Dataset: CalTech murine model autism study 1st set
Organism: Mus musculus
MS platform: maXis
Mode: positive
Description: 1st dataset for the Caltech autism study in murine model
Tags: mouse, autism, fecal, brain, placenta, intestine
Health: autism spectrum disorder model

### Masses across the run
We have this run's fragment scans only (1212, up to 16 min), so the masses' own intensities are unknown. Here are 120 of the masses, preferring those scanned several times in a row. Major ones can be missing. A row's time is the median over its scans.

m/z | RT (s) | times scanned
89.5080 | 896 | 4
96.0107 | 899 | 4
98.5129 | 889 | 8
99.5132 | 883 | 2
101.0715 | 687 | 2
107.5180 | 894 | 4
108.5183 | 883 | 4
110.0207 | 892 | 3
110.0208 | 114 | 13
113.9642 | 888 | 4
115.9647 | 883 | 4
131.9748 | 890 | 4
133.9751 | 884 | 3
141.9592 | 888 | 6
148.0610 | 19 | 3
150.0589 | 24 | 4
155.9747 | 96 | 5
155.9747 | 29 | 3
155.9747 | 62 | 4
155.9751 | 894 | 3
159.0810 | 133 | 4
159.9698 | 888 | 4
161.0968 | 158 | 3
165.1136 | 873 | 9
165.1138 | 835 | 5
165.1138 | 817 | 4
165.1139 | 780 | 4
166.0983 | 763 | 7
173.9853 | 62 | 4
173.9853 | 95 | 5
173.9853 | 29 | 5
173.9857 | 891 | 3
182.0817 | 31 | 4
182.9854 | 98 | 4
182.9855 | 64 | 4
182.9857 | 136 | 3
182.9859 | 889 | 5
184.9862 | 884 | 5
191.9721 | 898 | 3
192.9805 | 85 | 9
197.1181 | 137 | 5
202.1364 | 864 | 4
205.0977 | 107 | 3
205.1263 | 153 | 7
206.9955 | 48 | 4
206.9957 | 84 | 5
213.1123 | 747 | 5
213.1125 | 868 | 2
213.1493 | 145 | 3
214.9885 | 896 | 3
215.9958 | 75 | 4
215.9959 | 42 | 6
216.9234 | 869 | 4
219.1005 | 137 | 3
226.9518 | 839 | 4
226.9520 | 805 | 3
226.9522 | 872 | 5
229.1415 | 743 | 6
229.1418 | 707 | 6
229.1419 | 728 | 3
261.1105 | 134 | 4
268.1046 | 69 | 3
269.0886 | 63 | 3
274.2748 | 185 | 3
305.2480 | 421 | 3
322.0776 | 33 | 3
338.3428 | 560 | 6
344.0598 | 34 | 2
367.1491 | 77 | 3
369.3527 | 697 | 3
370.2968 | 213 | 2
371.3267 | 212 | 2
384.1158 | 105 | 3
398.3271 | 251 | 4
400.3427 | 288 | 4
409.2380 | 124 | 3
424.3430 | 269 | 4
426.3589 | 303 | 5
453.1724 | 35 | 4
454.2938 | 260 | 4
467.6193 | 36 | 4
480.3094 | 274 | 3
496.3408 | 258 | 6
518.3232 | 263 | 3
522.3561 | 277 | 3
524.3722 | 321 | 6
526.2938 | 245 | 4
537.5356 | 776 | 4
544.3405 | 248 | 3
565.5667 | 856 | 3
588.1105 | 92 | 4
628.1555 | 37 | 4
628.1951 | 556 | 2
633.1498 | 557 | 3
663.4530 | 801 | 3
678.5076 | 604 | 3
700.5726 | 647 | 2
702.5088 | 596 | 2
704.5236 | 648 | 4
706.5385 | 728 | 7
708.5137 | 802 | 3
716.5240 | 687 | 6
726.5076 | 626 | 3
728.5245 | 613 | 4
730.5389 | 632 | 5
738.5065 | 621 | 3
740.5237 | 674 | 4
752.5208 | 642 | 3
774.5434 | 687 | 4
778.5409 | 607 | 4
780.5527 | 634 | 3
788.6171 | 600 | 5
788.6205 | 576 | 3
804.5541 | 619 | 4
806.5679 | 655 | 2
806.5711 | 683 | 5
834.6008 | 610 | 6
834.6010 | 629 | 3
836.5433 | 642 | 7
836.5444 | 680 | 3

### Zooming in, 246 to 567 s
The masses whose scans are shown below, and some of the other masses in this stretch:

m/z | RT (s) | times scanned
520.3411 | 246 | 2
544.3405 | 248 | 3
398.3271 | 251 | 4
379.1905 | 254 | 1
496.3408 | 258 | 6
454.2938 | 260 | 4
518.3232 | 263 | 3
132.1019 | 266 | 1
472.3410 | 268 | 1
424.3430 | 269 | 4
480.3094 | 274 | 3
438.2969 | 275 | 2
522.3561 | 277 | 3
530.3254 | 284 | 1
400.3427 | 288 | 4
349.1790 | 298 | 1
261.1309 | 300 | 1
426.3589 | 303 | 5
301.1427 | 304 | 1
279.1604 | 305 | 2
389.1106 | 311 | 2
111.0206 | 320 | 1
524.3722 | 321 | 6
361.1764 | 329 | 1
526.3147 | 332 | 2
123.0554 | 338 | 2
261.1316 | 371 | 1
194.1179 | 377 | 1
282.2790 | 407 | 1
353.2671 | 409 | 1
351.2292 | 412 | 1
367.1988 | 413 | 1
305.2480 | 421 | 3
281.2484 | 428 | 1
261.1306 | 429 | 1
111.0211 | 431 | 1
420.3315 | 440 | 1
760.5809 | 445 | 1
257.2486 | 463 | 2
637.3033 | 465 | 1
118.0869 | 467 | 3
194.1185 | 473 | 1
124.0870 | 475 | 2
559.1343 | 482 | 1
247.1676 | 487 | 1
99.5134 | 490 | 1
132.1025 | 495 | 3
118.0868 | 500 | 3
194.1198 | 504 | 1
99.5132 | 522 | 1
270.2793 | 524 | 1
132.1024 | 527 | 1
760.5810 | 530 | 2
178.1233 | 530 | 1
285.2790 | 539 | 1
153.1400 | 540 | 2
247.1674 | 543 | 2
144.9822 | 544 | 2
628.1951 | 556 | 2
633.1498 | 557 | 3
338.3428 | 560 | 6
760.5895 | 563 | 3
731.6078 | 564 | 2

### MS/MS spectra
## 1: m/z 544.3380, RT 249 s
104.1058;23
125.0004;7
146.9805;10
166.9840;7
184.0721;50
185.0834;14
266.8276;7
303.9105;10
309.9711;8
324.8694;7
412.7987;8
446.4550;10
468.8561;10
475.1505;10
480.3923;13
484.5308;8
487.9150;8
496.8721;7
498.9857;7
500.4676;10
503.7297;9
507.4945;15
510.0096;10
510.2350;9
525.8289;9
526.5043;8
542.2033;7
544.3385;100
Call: The ion is C28H51NO7P+. A better scan would help confirm this.

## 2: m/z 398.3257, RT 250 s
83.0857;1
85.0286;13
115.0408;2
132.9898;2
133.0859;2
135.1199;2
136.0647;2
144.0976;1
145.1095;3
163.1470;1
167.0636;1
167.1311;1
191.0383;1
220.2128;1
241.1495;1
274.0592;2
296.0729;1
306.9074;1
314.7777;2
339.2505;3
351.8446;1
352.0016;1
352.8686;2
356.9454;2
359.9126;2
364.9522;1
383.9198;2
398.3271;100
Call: Tentative composition C23H44NO4+.

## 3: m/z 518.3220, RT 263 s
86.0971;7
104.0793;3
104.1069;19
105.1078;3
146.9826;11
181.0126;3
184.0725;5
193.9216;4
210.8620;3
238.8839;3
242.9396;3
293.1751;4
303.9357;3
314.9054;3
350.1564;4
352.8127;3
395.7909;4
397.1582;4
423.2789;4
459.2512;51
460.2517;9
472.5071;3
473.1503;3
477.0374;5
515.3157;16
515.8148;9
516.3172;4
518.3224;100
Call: Tentatively the lipid LPC 16:0 (C24H50NO7P, [M+Na]+).
Annotated peaks: 86.0971 C5H12N+ | 104.1069 C5H14NO+ | 146.9826 C2H5NaO4P+ | 459.2512 C21H41NaO7P+ | 518.3224 C24H50NNaO7P+ precursor

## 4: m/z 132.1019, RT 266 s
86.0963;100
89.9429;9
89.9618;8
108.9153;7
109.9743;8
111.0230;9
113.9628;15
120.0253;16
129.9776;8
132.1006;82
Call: Losses from the precursor: CH2O2 to 86.0963. Candidate ion formulas, none certain: C6H14NO2+, score 0.29.

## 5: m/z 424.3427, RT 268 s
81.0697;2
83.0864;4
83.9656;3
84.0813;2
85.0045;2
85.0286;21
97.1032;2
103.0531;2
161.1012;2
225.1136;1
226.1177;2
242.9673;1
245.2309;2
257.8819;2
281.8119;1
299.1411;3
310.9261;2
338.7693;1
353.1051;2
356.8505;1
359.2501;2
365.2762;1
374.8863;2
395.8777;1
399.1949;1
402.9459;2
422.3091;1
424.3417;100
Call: The ion is C25H46NO4+. Class: Fatty Acyls.
Annotated peaks: 81.0697 C6H9+ | 83.0864 C6H11+ | 84.0813 C5H10N+ | 85.0286 C4H5O2+ | 225.1136 C12H17O4+ | 424.3417 C25H46NO4+ precursor

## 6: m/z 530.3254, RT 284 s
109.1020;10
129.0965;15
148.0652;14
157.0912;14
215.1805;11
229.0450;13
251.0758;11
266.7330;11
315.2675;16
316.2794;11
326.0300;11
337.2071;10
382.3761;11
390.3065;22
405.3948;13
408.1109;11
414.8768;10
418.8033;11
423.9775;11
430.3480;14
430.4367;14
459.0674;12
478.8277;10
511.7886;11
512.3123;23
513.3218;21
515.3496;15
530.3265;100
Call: The ion is C27H49NO7P+. A better scan would help confirm this.

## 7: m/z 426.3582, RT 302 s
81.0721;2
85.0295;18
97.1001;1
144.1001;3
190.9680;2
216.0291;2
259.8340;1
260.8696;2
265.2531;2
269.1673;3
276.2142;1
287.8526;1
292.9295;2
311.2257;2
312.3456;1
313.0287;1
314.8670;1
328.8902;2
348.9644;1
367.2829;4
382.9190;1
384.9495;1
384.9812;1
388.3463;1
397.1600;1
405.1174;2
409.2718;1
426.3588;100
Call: The ion is C25H48NO4+. Class: Fatty Acyls.
Annotated peaks: 85.0295 C4H5O2+ | 265.2531 C18H33O+ | 311.2257 C18H31O4+ | 388.3463 C22H46NO4+ | 426.3588 C25H48NO4+ precursor

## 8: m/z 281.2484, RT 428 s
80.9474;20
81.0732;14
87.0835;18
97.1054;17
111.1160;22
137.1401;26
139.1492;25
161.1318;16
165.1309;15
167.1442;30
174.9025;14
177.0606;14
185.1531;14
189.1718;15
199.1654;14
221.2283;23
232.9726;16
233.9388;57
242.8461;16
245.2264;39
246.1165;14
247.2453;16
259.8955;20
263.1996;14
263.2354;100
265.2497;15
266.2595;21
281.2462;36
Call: Tentative composition C18H33O2+. Some main peaks are unassigned, so the spectrum may be mixed.

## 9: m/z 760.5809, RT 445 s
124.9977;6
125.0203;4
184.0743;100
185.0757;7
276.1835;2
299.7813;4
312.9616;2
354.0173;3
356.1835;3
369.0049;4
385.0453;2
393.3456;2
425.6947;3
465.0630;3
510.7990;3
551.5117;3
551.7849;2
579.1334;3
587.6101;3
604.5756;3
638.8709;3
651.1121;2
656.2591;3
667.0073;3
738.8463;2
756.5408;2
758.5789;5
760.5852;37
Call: Ion C42H83NO8P+, likely [M+H]+ of C42H82NO8P; structure open. Class: Glycerophospholipids. A better scan would help confirm this.
Annotated peaks: 184.0743 C5H15NO4P+ | 760.5852 C42H83NO8P+ precursor

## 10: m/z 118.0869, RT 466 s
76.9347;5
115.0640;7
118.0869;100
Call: Tentative composition C5H12NO2+. A better scan would help confirm this.

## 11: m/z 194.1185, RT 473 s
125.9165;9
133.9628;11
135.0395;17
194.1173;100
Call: Tentative composition C11H16NO2+.

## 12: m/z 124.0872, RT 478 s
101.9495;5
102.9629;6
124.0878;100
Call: Tentative composition C6H10N3+. A better scan would help confirm this.

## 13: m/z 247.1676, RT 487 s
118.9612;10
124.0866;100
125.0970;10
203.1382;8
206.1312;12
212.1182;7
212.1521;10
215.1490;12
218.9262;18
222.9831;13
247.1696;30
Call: Tentative composition C16H23O2+. A better scan would help confirm this. Some main peaks are unassigned, so the spectrum may be mixed.

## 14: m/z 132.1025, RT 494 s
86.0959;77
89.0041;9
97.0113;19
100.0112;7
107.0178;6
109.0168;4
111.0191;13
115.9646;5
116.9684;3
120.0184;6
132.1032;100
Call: Tentatively Leucine, CC(C)CC(N)C(=O)O or a related isomer (C6H13NO2, [M+H]+). Class: Carboxylic acids and derivatives. A better scan would help confirm this.
Annotated peaks: 86.0959 C5H12N+ | 132.1032 C6H14NO2+ precursor

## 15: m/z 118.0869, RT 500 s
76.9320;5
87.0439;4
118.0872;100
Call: The ion is C5H12NO2+. A better scan would help confirm this.

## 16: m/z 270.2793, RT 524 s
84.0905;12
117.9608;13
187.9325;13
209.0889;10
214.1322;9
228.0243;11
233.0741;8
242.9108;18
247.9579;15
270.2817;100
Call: Tentative composition C17H36NO+. A better scan would help confirm this.

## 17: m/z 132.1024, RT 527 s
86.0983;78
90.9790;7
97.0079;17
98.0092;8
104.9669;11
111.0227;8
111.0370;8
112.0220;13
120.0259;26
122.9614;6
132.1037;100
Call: The ion is C6H14NO2+.

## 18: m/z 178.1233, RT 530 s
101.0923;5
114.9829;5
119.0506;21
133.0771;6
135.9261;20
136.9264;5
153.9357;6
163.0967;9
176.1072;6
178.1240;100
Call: Tentative composition C11H16NO+.

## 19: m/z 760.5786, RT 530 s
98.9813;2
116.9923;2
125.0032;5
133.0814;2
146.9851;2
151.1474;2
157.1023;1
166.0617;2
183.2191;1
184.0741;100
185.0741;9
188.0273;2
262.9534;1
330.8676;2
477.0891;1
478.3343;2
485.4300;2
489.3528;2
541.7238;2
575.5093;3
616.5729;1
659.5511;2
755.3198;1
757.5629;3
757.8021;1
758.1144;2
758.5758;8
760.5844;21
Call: Tentatively the lipid PC 34:2 (C42H80NO8P, [M+H]+). The selected precursor is its M+2 isotope peak.

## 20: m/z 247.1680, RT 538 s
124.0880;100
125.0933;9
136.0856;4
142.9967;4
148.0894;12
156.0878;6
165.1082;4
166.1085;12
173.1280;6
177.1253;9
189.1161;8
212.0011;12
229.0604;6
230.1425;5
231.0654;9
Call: Tentative composition C16H23O2+. A better scan would help confirm this.

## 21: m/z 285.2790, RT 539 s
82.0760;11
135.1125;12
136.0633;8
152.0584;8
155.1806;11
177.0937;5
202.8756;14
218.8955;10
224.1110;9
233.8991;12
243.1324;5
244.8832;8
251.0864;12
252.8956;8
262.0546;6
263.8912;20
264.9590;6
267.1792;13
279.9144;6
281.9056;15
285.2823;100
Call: The ion is C18H37O2+. A better scan would help confirm this.

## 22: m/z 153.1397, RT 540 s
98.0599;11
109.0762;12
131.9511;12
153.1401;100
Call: Tentative composition C9H17N2+.

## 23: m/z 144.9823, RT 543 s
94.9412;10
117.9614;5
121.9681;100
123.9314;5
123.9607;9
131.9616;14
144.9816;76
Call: Reads as inorganic or metal-containing ion.

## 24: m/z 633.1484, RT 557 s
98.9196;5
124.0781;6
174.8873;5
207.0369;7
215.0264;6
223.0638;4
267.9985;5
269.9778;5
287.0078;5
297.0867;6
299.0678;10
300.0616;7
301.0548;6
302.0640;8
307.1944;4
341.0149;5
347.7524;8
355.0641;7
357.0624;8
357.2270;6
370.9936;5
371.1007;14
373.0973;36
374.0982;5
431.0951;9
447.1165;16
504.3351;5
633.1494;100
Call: Tentative composition C27H30NaO16+. This ion alone may not settle the call.

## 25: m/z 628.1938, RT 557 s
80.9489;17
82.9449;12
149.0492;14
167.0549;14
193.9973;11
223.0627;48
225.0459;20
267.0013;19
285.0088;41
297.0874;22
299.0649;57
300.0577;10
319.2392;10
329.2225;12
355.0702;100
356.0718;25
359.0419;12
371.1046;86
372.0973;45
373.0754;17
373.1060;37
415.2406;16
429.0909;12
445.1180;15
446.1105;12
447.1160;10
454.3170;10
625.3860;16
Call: Tentative composition C27H34NO16+. A better scan would help confirm this.
Annotated peaks: 167.0549 C5H11O6+ | 223.0627 C11H11O5+ | 267.0013 C7H7O11+ | 285.0088 C7H9O12+ | 300.0577 C8H14NO11+ | 359.0419 C17H11O9+ | 372.0973 C15H18NO10+ | 373.0754 C15H17O11+ | 429.0909 C14H21O15+ | 446.1105 C21H20NO10+ | 447.1160 C18H23O13+

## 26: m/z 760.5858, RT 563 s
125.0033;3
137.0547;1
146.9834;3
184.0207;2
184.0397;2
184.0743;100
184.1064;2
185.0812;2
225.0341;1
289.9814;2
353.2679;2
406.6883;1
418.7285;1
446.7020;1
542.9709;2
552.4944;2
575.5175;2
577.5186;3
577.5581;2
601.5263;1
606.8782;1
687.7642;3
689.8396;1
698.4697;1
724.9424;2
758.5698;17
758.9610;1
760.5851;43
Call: Ion C42H83NO8P+, likely [M+H]+ of C42H82NO8P; structure open. Class: Glycerophospholipids. A better scan would help confirm this.
Annotated peaks: 184.0743 C5H15NO4P+ | 760.5851 C42H83NO8P+ precursor

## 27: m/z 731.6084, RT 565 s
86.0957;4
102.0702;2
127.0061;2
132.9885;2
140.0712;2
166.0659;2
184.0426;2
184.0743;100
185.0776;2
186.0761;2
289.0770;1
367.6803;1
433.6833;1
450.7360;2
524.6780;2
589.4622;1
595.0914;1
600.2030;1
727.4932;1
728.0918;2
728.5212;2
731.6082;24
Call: [M+H]+ of SM 36:1;O2, C41H83N2O6P (rule-based lipid annotation). Sum composition; the individual chains are not resolved.
Annotated peaks: 184.0743 C5H15NO4P+ | 731.6082 C41H84N2O6P+ precursor

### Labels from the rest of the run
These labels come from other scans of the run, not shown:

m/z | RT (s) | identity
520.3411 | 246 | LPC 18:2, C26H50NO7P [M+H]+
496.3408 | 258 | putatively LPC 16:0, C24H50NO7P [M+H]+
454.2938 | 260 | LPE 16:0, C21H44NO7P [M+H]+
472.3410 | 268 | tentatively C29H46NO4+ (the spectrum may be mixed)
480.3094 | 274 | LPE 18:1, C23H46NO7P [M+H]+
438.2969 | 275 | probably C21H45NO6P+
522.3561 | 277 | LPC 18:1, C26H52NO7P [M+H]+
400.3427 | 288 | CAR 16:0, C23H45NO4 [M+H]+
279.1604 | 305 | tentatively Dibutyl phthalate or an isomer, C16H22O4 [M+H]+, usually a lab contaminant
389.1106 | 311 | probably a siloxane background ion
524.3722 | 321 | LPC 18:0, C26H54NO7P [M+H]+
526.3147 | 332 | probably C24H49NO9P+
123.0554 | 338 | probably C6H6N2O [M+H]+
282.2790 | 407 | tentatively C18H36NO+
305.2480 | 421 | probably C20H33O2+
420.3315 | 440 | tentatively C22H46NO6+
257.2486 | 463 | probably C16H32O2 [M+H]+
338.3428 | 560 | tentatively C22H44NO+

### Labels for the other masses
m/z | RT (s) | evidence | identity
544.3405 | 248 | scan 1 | probably C28H51NO7P+
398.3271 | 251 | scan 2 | tentatively C23H44NO4+
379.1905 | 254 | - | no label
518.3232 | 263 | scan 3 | tentatively LPC 16:0, C24H50NO7P [M+Na]+
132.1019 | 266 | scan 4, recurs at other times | no label (perhaps background, or a peak's tail)
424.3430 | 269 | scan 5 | C25H46NO4+
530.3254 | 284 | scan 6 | probably C27H49NO7P+
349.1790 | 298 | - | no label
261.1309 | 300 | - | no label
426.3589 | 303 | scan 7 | C25H48NO4+
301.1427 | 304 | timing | probably [M+Na]+ of the molecule that gives 279.1604 (tentatively Dibutyl phthalate or an isomer), usually a lab contaminant
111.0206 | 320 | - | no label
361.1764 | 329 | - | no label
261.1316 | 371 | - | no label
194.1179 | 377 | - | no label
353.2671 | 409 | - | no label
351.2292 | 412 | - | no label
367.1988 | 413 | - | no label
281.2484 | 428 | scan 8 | tentatively C18H33O2+ (the spectrum may be mixed)
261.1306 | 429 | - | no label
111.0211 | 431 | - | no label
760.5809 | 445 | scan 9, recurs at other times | probably C42H82NO8P [M+H]+ (perhaps background, or a peak's tail)
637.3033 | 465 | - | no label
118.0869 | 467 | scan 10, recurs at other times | tentatively C5H12NO2+ (perhaps background, or a peak's tail)
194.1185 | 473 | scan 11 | tentatively C11H16NO2+
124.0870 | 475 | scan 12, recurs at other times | tentatively C6H10N3+ (perhaps background, or a peak's tail)
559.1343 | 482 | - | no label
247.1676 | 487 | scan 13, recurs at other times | tentatively C16H23O2+ (the spectrum may be mixed) (perhaps background, or a peak's tail)
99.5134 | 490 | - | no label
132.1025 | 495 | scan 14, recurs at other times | tentatively Leucine or an isomer, C6H13NO2 [M+H]+ (perhaps background, or a peak's tail)
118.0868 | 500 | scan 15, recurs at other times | probably C5H12NO2+ (perhaps background, or a peak's tail)
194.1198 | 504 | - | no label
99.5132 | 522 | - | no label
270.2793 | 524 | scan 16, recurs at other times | tentatively C17H36NO+ (perhaps background, or a peak's tail)
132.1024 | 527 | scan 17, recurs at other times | probably C6H14NO2+ (perhaps background, or a peak's tail)
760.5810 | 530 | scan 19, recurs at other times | perhaps an isotope peak of C42H81NO8P+ (perhaps background, or a peak's tail)
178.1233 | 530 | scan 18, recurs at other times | tentatively C11H16NO+ (perhaps background, or a peak's tail)
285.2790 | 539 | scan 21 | probably C18H37O2+
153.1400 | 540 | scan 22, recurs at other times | tentatively C9H17N2+ (perhaps background, or a peak's tail)
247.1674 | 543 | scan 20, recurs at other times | tentatively C16H23O2+ (perhaps background, or a peak's tail)
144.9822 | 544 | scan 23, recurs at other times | probably an inorganic or metal-containing ion (perhaps background, or a peak's tail)
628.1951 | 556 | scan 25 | tentatively C27H34NO16+
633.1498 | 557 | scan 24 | tentatively C27H30NaO16+
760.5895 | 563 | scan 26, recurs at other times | probably C42H82NO8P [M+H]+ (perhaps background, or a peak's tail)
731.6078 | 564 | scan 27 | SM 36:1;O2, C41H83N2O6P [M+H]+

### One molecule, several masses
- At 305 s, 2 masses probably come from one molecule, tentatively Dibutyl phthalate or an isomer (C16H22O4), usually a lab contaminant: 279.1604 [M+H]+ and 301.1427 [M+Na]+.